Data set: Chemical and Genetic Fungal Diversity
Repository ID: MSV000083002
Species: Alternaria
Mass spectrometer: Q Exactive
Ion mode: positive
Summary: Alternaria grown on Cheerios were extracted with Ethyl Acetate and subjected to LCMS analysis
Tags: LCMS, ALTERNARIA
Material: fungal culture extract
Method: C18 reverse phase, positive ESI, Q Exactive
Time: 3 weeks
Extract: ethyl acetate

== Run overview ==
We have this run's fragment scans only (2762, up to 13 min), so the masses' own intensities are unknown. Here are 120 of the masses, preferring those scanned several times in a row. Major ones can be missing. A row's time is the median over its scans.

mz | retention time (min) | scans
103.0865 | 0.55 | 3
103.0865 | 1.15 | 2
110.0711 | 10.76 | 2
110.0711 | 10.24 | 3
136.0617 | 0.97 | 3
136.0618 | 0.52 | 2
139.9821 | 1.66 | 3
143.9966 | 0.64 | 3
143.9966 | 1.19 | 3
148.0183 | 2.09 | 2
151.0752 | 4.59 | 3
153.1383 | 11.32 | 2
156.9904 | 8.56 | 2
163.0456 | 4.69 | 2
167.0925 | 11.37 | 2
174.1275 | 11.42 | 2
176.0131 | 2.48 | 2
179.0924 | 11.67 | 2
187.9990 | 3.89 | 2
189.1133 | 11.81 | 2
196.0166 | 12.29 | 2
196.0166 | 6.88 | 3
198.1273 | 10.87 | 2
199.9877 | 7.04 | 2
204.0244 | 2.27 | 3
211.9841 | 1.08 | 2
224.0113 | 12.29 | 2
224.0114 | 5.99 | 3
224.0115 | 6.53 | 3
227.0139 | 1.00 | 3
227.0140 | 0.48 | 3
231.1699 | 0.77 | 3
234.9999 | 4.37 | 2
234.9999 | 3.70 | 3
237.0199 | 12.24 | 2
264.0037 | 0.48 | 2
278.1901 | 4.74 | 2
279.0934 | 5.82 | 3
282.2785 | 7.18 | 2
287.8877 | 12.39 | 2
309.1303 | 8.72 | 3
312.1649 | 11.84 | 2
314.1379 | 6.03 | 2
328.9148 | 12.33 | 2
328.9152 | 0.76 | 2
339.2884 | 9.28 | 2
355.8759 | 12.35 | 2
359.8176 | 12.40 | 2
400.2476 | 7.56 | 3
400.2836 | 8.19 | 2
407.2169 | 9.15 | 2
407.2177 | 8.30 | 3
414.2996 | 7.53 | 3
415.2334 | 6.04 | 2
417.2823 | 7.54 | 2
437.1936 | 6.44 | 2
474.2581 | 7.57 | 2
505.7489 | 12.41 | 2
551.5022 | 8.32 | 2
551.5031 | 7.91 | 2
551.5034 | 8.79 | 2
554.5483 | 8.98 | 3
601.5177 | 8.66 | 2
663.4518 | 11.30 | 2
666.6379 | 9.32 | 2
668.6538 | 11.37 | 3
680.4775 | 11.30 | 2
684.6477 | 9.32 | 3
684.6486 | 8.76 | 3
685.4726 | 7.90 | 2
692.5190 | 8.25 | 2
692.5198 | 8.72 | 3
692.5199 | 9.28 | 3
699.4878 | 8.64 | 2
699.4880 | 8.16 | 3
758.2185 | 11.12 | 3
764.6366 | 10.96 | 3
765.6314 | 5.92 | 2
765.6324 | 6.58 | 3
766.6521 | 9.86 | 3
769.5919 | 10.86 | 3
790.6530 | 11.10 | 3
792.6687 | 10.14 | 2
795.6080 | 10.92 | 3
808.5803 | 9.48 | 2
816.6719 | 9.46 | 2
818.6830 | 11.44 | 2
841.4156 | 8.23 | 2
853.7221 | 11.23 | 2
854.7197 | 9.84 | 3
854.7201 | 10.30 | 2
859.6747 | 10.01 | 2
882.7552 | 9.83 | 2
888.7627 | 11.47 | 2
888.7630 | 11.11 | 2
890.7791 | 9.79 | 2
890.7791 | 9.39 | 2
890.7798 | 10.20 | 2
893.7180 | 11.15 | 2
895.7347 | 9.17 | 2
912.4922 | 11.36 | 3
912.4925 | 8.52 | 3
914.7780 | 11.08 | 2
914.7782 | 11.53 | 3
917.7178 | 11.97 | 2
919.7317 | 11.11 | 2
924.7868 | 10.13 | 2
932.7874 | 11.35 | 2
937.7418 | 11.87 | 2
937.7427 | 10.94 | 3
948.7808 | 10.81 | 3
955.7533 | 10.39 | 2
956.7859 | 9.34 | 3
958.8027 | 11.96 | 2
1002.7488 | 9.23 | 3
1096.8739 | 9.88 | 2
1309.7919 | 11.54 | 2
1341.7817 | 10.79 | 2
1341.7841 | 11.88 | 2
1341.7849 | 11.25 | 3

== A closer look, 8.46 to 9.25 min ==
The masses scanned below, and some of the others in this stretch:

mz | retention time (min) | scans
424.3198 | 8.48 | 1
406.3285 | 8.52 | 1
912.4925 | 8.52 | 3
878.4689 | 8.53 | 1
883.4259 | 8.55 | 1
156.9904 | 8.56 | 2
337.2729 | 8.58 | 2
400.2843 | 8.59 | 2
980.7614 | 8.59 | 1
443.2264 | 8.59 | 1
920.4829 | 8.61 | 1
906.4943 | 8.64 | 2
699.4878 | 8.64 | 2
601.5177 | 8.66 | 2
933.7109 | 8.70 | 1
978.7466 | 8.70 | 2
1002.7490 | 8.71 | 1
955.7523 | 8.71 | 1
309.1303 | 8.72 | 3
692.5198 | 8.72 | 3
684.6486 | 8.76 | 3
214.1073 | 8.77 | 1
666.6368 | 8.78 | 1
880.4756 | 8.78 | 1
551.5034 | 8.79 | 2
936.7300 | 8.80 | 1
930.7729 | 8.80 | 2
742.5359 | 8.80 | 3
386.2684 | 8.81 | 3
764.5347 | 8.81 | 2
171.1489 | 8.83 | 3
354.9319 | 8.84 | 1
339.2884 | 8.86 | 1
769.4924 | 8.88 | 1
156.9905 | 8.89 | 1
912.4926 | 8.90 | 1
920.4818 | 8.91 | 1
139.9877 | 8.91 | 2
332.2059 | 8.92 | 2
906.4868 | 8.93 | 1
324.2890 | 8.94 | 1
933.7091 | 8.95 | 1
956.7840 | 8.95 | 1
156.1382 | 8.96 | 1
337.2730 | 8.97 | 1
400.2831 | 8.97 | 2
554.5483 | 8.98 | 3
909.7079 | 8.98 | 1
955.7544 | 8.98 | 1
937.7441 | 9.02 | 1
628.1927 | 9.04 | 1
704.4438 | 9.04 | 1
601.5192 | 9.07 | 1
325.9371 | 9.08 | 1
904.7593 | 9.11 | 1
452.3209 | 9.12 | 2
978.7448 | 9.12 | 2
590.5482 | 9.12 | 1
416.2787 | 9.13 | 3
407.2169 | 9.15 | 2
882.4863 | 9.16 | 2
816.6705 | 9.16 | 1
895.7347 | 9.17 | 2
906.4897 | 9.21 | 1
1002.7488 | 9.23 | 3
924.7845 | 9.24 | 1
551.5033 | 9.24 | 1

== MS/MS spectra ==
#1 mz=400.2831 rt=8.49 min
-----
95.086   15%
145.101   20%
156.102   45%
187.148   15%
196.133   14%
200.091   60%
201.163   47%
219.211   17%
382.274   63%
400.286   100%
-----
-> Ion C25H38NO3+, likely [M+H]+ of C25H37NO3; structure open. Confidence 0.91.
Fragment ions: m/z 95.086 C7H11+; m/z 145.101 C11H13+; m/z 156.102 C8H14NO2+; m/z 187.148 C14H19+; m/z 196.133 C11H18NO2+; m/z 201.163 C15H21+ (C10H17NO3 lost); m/z 219.211 C16H27+ (C9H11NO3 lost); m/z 382.274 C25H36NO2+ (H2O lost); m/z 400.286 C25H38NO3+ (precursor)

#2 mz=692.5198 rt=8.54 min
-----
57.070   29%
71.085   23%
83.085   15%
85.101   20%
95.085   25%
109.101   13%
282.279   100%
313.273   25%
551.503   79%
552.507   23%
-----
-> Fragments are those of a phosphatidylethanolamine. Mass fits PE 32:0, C37H74NO8P, as [M+H]+.
Fragment ions: m/z 57.070 C4H9+; m/z 71.085 C5H11+; m/z 83.085 C6H11+; m/z 85.101 C6H13+; m/z 95.085 C7H11+; m/z 109.101 C8H13+; m/z 282.279 C18H36NO+; m/z 313.273 C19H37O3+; m/z 551.503 C35H67O4+ (C2H8NO4P lost)

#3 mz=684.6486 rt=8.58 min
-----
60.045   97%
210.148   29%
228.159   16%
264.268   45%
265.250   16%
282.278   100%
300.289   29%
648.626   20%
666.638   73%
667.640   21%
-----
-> Ion C42H86NO5+, likely [M+H]+ of C42H85NO5; structure open. Confidence 0.98. Class: Sphingolipids.
Fragment ions: m/z 60.045 C2H6NO+; m/z 210.148 C12H20NO2+; m/z 228.159 C12H22NO3+; m/z 264.268 C18H34N+; m/z 282.278 C18H36NO+; m/z 300.289 C18H38NO2+; m/z 648.626 C42H82NO3+ (2 H2O lost); m/z 666.638 C42H84NO4+ (H2O lost)

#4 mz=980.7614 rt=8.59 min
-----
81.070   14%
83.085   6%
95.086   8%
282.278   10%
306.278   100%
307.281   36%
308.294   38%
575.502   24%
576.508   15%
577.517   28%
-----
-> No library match. Formula: undetermined. By mass alone: 95.086 C7H11+, 83.085 C6H11+, 81.070 C6H9+.

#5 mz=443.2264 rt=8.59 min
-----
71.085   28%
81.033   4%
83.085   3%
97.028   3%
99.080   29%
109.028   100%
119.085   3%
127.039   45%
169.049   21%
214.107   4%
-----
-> The ion is C22H35O9+. Confidence 0.97.
Fragment ions: m/z 71.085 C5H11+; m/z 81.033 C5H5O+; m/z 99.080 C6H11O+; m/z 109.028 C6H5O2+; m/z 127.039 C6H7O3+; m/z 169.049 C8H9O4+

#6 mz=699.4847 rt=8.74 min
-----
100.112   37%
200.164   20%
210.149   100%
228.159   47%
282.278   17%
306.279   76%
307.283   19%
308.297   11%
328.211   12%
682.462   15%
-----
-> [M+NH4]+ of C36H63N3O9; a weak lead is Enniatin A, CCC(C)C1C(=O)OC(C(C)C)C(=O)N(C)C(C(C)CC)C(=O)OC(C(C)C)C(=O)N(C)C(C(C)CC)C(=O)OC(C(C)C)C(=O)N1C or something close to it. Confidence 0.53.
Fragment ions: m/z 100.112 C6H14N+; m/z 200.164 C11H22NO2+; m/z 210.149 C12H20NO2+; m/z 228.159 C12H22NO3+; m/z 282.278 C18H36NO+; m/z 306.279 C20H36NO+; m/z 328.211 C17H30NO5+; m/z 682.462 C36H64N3O9+ (NH3 lost)

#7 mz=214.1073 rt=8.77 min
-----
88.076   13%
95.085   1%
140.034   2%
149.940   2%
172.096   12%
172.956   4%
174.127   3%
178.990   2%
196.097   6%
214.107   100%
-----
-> Tentative composition C10H16NO4+. May be an in-source fragment. Confidence 0.59.
Fragment ions: m/z 88.076 C4H10NO+ (C6H6O3 lost); m/z 95.085 C7H11+ (C3H5NO4 lost); m/z 140.034 C6H6NO3+ (C4H10O lost); m/z 172.096 C8H14NO3+ (C2H2O lost); m/z 196.097 C10H14NO3+ (H2O lost); m/z 214.107 C10H16NO4+ (precursor)

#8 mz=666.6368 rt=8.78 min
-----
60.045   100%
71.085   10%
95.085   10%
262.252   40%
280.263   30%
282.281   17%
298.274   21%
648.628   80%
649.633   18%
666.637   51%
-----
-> This mass peaks at the same time as that of scan 3, and the two masses fit one molecule, C42H85NO5, as [M+H]+ there and [M+H-H2O]+ here. That would make the ion C42H84NO4+.
Fragment ions: m/z 60.045 C2H6NO+; m/z 71.085 C5H11+; m/z 95.085 C7H11+; m/z 262.252 C18H32N+; m/z 280.263 C18H34NO+; m/z 298.274 C18H36NO2+; m/z 648.628 C42H82NO3+ (H2O lost); m/z 666.637 C42H84NO4+ (precursor)

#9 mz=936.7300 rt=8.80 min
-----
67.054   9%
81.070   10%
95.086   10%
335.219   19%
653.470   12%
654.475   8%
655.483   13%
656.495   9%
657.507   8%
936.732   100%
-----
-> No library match. Formula: undetermined. By mass alone: 95.086 C7H11+, 81.070 C6H9+, 67.054 C5H7+.

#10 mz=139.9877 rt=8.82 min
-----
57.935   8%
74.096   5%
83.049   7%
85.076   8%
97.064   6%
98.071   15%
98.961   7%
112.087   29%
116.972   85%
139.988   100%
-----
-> Likely inorganic or metal-containing ion. This scan alone may not settle the call. Confidence 0.78.

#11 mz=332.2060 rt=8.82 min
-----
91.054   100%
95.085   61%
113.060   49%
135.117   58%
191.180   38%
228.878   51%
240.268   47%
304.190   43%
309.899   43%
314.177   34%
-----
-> Tentative composition C16H30NO6+. This scan alone may not settle the call. Confidence 0.79.
Fragment ions: m/z 91.054 C7H7+; m/z 95.085 C7H11+; m/z 113.060 C6H9O2+; m/z 135.117 C10H15+ (C6H15NO6 lost); m/z 191.180 C14H23+ (C2H7NO6 lost)

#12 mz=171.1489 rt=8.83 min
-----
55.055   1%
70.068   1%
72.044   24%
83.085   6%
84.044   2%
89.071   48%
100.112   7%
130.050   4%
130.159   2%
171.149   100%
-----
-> Ion C9H19N2O+, likely [M+H]+ of C9H18N2O; structure open. Confidence 0.89.
Possible structures for C9H18N2O [M+H]+ (probability): 3-Cyclohexyl-1,1-dimethylurea, CN(C)C(=O)NC1CCCCC1, p=28%; not listed, p=72%
Fragment ions: m/z 72.044 C3H6NO+ (C6H13N lost); m/z 83.085 C6H11+ (C3H8N2O lost); m/z 84.044 C4H6NO+ (C5H13N lost); m/z 89.071 C3H9N2O+ (C6H10 lost); m/z 100.112 C6H14N+ (C3H5NO lost); m/z 171.149 C9H19N2O+ (precursor)

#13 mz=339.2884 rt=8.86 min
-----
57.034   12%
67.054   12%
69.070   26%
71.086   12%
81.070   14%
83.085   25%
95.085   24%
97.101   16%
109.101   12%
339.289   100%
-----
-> The ion is C21H39O3+. Confidence 1.00. Class: Glycerolipids.
Fragment ions: m/z 57.034 C3H5O+; m/z 67.054 C5H7+; m/z 69.070 C5H9+; m/z 71.086 C5H11+; m/z 81.070 C6H9+; m/z 83.085 C6H11+; m/z 95.085 C7H11+; m/z 97.101 C7H13+; m/z 109.101 C8H13+; m/z 339.289 C21H39O3+ (precursor)

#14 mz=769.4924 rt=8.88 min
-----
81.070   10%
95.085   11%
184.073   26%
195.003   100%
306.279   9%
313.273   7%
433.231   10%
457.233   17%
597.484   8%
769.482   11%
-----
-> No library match. Formula: undetermined. By mass alone: 95.085 C7H11+, 81.070 C6H9+.

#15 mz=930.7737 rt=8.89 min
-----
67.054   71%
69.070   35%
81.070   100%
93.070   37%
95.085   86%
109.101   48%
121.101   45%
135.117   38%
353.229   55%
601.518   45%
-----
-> Ion C57H104NO8+, likely [M+NH4]+ of C57H100O8; structure open. Confidence 0.85.
Fragment ions: m/z 67.054 C5H7+; m/z 69.070 C5H9+; m/z 81.070 C6H9+; m/z 93.070 C7H9+; m/z 95.085 C7H11+; m/z 109.101 C8H13+; m/z 121.101 C9H13+; m/z 135.117 C10H15+; m/z 601.518 C39H69O4+

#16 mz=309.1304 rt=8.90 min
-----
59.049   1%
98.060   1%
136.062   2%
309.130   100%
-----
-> Tentative composition C12H17N6O4+. Confidence 0.52.
Possible structures for C12H16N6O4 [M+H]+ (probability): NECA, CCNC(=O)C1OC(n2cnc3c(N)ncnc32)C(O)C1O, p=27%; not listed, p=73%
Fragment ions: m/z 59.049 C3H7O+; m/z 98.060 C5H8NO+; m/z 136.062 C5H6N5+ (C7H11NO4 lost); m/z 309.130 C12H17N6O4+ (precursor)

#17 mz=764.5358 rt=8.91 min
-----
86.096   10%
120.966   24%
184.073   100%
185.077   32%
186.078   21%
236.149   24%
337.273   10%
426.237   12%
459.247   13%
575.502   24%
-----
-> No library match. Formula: undetermined. By mass alone: 86.096 C5H12N+.

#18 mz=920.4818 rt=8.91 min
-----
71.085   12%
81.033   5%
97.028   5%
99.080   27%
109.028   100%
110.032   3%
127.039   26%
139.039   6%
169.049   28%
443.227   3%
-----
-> Ion C44H74NO19+, likely [M+NH4]+ of C44H70O19; structure open. Confidence 0.93. Class: Saccharolipids.
Fragment ions: m/z 71.085 C5H11+; m/z 81.033 C5H5O+; m/z 97.028 C5H5O2+; m/z 99.080 C6H11O+; m/z 109.028 C6H5O2+; m/z 127.039 C6H7O3+; m/z 139.039 C7H7O3+; m/z 169.049 C8H9O4+

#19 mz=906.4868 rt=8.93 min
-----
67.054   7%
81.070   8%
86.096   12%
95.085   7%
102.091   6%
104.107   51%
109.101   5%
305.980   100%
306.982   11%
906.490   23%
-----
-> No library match. Formula: undetermined. By mass alone: 109.101 C8H13+, 104.107 C5H14NO+, 102.091 C5H12NO+, 95.085 C7H11+, 86.096 C5H12N+, 81.070 C6H9+, 67.054 C5H7+.

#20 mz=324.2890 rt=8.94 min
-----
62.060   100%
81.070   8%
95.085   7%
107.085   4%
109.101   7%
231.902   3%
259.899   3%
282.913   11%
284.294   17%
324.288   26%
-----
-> N-acylethanolamine; NAE 18:2; C20H37NO2; [M+H]+.
Fragment ions: m/z 62.060 C2H8NO+; m/z 81.070 C6H9+; m/z 95.085 C7H11+; m/z 109.101 C8H13+; m/z 324.288 C20H38NO2+ (precursor)

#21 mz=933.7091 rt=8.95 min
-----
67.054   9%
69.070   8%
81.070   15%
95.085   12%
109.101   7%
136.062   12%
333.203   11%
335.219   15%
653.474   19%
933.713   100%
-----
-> Tentative composition C57H98NaO8+.
Fragment ions: m/z 67.054 C5H7+; m/z 69.070 C5H9+; m/z 81.070 C6H9+; m/z 95.085 C7H11+; m/z 109.101 C8H13+; m/z 333.203 C18H30NaO4+; m/z 335.219 C18H32NaO4+; m/z 933.713 C57H98NaO8+ (precursor)

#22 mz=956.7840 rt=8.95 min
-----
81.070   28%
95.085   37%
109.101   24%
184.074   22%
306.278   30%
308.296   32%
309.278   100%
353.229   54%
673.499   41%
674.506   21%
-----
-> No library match. Formula: undetermined. By mass alone: 109.101 C8H13+, 95.085 C7H11+, 81.070 C6H9+.

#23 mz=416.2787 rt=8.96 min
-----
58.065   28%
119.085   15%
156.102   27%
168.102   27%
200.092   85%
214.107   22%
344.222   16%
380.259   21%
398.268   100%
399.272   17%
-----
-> Level 3: related to the [M+H]+ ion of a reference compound, CCC(C)c1c(O)c(C(=O)C2C3C(C)CC(C)CC3C=CC2C2(C)OC2C)c(O)n1C, with -CH2 (-14.0157 Da). (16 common, 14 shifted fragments) Ion C25H38NO4+, neutral C25H37NO4. Treat the relationship as a lead only.
Fragment ions: m/z 119.085 C9H11+; m/z 156.102 C8H14NO2+; m/z 168.102 C9H14NO2+; m/z 200.092 C9H14NO4+; m/z 214.107 C10H16NO4+; m/z 344.222 C21H30NO3+ (C4H8O lost); m/z 380.259 C25H34NO2+ (2 H2O lost); m/z 398.268 C25H36NO3+ (H2O lost)

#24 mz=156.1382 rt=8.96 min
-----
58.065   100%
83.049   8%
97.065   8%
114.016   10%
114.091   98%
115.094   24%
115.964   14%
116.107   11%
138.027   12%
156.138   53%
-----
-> Ion C9H18NO+, likely [M+H]+ of C9H17NO; structure open. Confidence 0.79.
Fragment ions: m/z 58.065 C3H8N+ (C6H10O lost); m/z 83.049 C5H7O+ (C4H11N lost); m/z 97.065 C6H9O+ (C3H9N lost); m/z 114.091 C6H12NO+ (C3H6 lost); m/z 116.107 C6H14NO+ (C3H4 lost); m/z 156.138 C9H18NO+ (precursor)

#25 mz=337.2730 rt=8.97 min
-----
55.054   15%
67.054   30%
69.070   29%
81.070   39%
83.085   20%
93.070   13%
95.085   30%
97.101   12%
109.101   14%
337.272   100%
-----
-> Probably MG 18:2, C21H38O4, as [M+H-H2O]+. Confidence 0.70.
Fragment ions: m/z 55.054 C4H7+; m/z 67.054 C5H7+; m/z 69.070 C5H9+; m/z 81.070 C6H9+; m/z 83.085 C6H11+; m/z 93.070 C7H9+; m/z 95.085 C7H11+; m/z 97.101 C7H13+; m/z 109.101 C8H13+; m/z 337.272 C21H37O3+ (precursor)

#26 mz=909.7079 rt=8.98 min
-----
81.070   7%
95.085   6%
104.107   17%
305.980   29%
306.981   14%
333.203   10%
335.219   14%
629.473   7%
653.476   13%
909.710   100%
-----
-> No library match. Formula: undetermined. By mass alone: 104.107 C5H14NO+, 95.085 C7H11+, 81.070 C6H9+.

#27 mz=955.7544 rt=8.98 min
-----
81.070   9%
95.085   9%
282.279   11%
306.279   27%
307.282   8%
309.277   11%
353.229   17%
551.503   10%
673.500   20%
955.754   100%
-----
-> Tentative composition C57H104NaO9+. Confidence 0.55.
Fragment ions: m/z 81.070 C6H9+; m/z 95.085 C7H11+; m/z 353.229 C18H34NaO5+; m/z 673.500 C39H70NaO7+; m/z 955.754 C57H104NaO9+ (precursor)

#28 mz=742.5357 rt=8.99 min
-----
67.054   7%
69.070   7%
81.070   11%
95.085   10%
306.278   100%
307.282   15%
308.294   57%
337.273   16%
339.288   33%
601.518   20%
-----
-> [M+H]+ of C41H76NO8P; a weak lead is LNAPE 18:1/N-18:2, CCCCCC=CCC=CCCCCCCCC(=O)NCCOP(=O)(O)OCC(O)COC(=O)CCCCCCCC=CCCCCCCCC or something close to it. Confidence 0.56. Class: Glycerophospholipids.
Fragment ions: m/z 67.054 C5H7+; m/z 69.070 C5H9+; m/z 81.070 C6H9+; m/z 95.085 C7H11+; m/z 306.278 C20H36NO+; m/z 308.294 C20H38NO+; m/z 337.273 C21H37O3+; m/z 339.288 C21H39O3+; m/z 601.518 C39H69O4+ (C2H8NO4P lost)

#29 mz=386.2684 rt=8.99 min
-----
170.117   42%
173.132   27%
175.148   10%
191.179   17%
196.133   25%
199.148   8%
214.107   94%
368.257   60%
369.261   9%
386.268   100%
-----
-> Ion C24H36NO3+, likely [M+H]+ of C24H35NO3; structure open. Confidence 0.92.
Fragment ions: m/z 170.117 C9H16NO2+; m/z 173.132 C13H17+; m/z 175.148 C13H19+; m/z 191.179 C14H23+ (C10H13NO3 lost); m/z 196.133 C11H18NO2+ (C13H18O lost); m/z 199.148 C15H19+ (C9H17NO3 lost); m/z 368.257 C24H34NO2+ (H2O lost); m/z 386.268 C24H36NO3+ (precursor)

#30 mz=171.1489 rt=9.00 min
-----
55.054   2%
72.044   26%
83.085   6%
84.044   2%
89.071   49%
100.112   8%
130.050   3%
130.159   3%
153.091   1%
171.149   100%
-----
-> Tentatively 3-Cyclohexyl-1,1-dimethylurea, CN(C)C(=O)NC1CCCCC1 (C9H18N2O, [M+H]+). Confidence 0.52.
Possible structures for C9H18N2O [M+H]+ (probability): 3-Cyclohexyl-1,1-dimethylurea, CN(C)C(=O)NC1CCCCC1, p=52%; not listed, p=48%
Fragment ions: m/z 72.044 C3H6NO+ (C6H13N lost); m/z 83.085 C6H11+ (C3H8N2O lost); m/z 89.071 C3H9N2O+ (C6H10 lost); m/z 100.112 C6H14N+ (C3H5NO lost); m/z 171.149 C9H19N2O+ (precursor)

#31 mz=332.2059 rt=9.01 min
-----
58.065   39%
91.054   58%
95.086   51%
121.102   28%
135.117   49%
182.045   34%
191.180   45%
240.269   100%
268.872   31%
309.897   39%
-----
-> Tentative composition C16H30NO6+. This scan alone may not settle the call. Confidence 0.78.
Fragment ions: m/z 91.054 C7H7+; m/z 95.086 C7H11+; m/z 135.117 C10H15+ (C6H15NO6 lost); m/z 182.045 C8H8NO4+; m/z 191.180 C14H23+ (C2H7NO6 lost)

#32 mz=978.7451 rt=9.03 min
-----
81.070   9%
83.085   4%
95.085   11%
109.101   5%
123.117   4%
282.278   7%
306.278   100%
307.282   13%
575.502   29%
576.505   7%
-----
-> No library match. Formula: undetermined. By mass alone: 95.085 C7H11+, 81.070 C6H9+.

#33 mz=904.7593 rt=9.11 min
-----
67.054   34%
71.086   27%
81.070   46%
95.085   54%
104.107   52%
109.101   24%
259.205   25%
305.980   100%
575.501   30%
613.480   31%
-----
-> The ion is C55H102NO8+. Confidence 0.96.
Fragment ions: m/z 67.054 C5H7+; m/z 71.086 C5H11+; m/z 81.070 C6H9+; m/z 95.085 C7H11+; m/z 109.101 C8H13+; m/z 259.205 C18H27O+; m/z 575.501 C37H67O4+

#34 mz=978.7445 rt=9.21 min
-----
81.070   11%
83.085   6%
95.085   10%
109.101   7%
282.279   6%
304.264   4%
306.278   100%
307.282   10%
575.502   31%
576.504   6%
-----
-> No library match. Formula: undetermined. By mass alone: 109.101 C8H13+, 95.085 C7H11+, 83.085 C6H11+, 81.070 C6H9+.

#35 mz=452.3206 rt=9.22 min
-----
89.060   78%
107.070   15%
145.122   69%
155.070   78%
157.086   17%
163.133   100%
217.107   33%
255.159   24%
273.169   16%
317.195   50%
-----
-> Tentatively Bis[2-(2-butoxyethoxy)ethyl] hexandioate, CCCCOCCOCCOC(=O)CCCCC(=O)OCCOCCOCCCC (C22H42O8, [M+NH4]+). Confidence 0.70.
Possible structures for C22H42O8 [M+NH4]+ (probability): Bis[2-(2-butoxyethoxy)ethyl] hexandioate, CCCCOCCOCCOC(=O)CCCCC(=O)OCCOCCOCCCC, p=70%; bis[2-(2-butoxyethoxy)ethyl] 2-propylpropanedioate, CCCCOCCOCCOC(=O)C(CCC)C(=O)OCCOCCOCCCC, p=3%; not listed, p=27%
Fragment ions: m/z 89.060 C4H9O2+; m/z 107.070 C4H11O3+; m/z 145.122 C8H17O2+; m/z 155.070 C8H11O3+; m/z 157.086 C8H13O3+; m/z 163.133 C8H19O3+; m/z 217.107 C10H17O5+

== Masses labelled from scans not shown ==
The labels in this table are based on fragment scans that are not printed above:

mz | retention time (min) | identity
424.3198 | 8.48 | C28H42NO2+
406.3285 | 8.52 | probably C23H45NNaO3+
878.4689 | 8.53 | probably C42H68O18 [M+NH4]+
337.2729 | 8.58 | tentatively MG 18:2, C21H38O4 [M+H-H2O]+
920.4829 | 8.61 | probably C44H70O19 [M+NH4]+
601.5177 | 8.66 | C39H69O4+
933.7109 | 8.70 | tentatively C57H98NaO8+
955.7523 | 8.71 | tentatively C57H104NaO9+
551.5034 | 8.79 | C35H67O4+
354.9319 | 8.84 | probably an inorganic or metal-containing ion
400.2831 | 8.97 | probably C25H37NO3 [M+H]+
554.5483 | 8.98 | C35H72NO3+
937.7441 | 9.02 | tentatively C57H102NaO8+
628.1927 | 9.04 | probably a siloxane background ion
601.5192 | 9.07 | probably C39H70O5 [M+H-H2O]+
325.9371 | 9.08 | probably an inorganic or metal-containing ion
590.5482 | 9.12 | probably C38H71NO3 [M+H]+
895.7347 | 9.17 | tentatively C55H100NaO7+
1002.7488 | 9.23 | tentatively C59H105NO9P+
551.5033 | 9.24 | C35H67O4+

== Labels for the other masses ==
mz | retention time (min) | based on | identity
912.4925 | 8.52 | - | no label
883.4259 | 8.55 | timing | probably [M+Na]+ of the molecule that gives 878.4689 (C42H68O18)
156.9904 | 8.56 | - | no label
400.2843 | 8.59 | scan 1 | probably C25H37NO3 [M+H]+
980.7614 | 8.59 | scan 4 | no label
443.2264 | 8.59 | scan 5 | C22H35O9+
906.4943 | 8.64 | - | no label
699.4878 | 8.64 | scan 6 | tentatively Enniatin A or an isomer, C36H63N3O9 [M+NH4]+
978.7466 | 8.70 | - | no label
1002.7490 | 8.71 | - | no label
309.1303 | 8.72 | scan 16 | tentatively C12H17N6O4+
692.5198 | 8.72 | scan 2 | PE 32:0, C37H74NO8P [M+H]+
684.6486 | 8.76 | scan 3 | probably C42H85NO5 [M+H]+
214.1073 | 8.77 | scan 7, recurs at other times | tentatively C10H16NO4+ (perhaps background, or a peak's tail)
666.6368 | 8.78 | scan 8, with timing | probably [M+H-H2O]+ of the molecule that gives 684.6486 (C42H85NO5)
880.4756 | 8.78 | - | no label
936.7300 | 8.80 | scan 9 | no label
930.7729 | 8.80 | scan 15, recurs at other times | probably C57H100O8 [M+NH4]+ (perhaps background, or a peak's tail)
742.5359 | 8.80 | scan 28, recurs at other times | tentatively LNAPE 18:1/N-18:2 or an isomer, C41H76NO8P [M+H]+ (perhaps background, or a peak's tail)
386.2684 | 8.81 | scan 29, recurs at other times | probably C24H35NO3 [M+H]+ (perhaps background, or a peak's tail)
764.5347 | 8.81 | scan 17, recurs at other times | no label (perhaps background, or a peak's tail)
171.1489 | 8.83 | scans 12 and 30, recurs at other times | tentatively 3-Cyclohexyl-1,1-dimethylurea, C9H18N2O [M+H]+ (perhaps background, or a peak's tail)
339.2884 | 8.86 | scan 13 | C21H39O3+
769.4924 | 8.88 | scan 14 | no label
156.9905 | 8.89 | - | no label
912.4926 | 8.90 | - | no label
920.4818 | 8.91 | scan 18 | probably C44H70O19 [M+NH4]+
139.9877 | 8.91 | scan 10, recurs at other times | probably an inorganic or metal-containing ion (perhaps background, or a peak's tail)
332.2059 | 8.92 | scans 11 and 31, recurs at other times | tentatively C16H30NO6+ (perhaps background, or a peak's tail)
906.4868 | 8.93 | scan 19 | no label
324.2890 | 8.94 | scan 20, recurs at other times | NAE 18:2, C20H37NO2 [M+H]+ (perhaps background, or a peak's tail)
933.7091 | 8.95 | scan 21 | tentatively C57H98NaO8+
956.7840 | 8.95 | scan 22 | no label
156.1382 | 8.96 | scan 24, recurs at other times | probably C9H17NO [M+H]+ (perhaps background, or a peak's tail)
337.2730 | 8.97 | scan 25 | likely MG 18:2, C21H38O4 [M+H-H2O]+
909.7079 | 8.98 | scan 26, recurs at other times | no label (perhaps background, or a peak's tail)
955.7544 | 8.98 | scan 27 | tentatively C57H104NaO9+
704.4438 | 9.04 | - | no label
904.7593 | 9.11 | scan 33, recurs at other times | C55H102NO8+ (perhaps background, or a peak's tail)
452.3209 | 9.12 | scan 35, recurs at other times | tentatively Bis[2-(2-butoxyethoxy)ethyl] hexandioate, C22H42O8 [M+NH4]+, usually a lab contaminant (perhaps background, or a peak's tail)
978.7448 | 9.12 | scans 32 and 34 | no label
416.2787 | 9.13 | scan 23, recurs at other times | probably C25H37NO4 [M+H]+ (perhaps background, or a peak's tail)
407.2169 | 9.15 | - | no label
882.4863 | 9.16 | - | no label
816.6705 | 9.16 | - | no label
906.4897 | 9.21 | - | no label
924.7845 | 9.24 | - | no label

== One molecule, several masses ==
- At 8.53 min, 2 masses probably come from one molecule, C42H68O18: 878.4689 [M+NH4]+ and 883.4259 [M+Na]+.
- At 8.76 min, 2 masses probably come from one molecule, C42H85NO5: 684.6486 [M+H]+ and 666.6368 [M+H-H2O]+.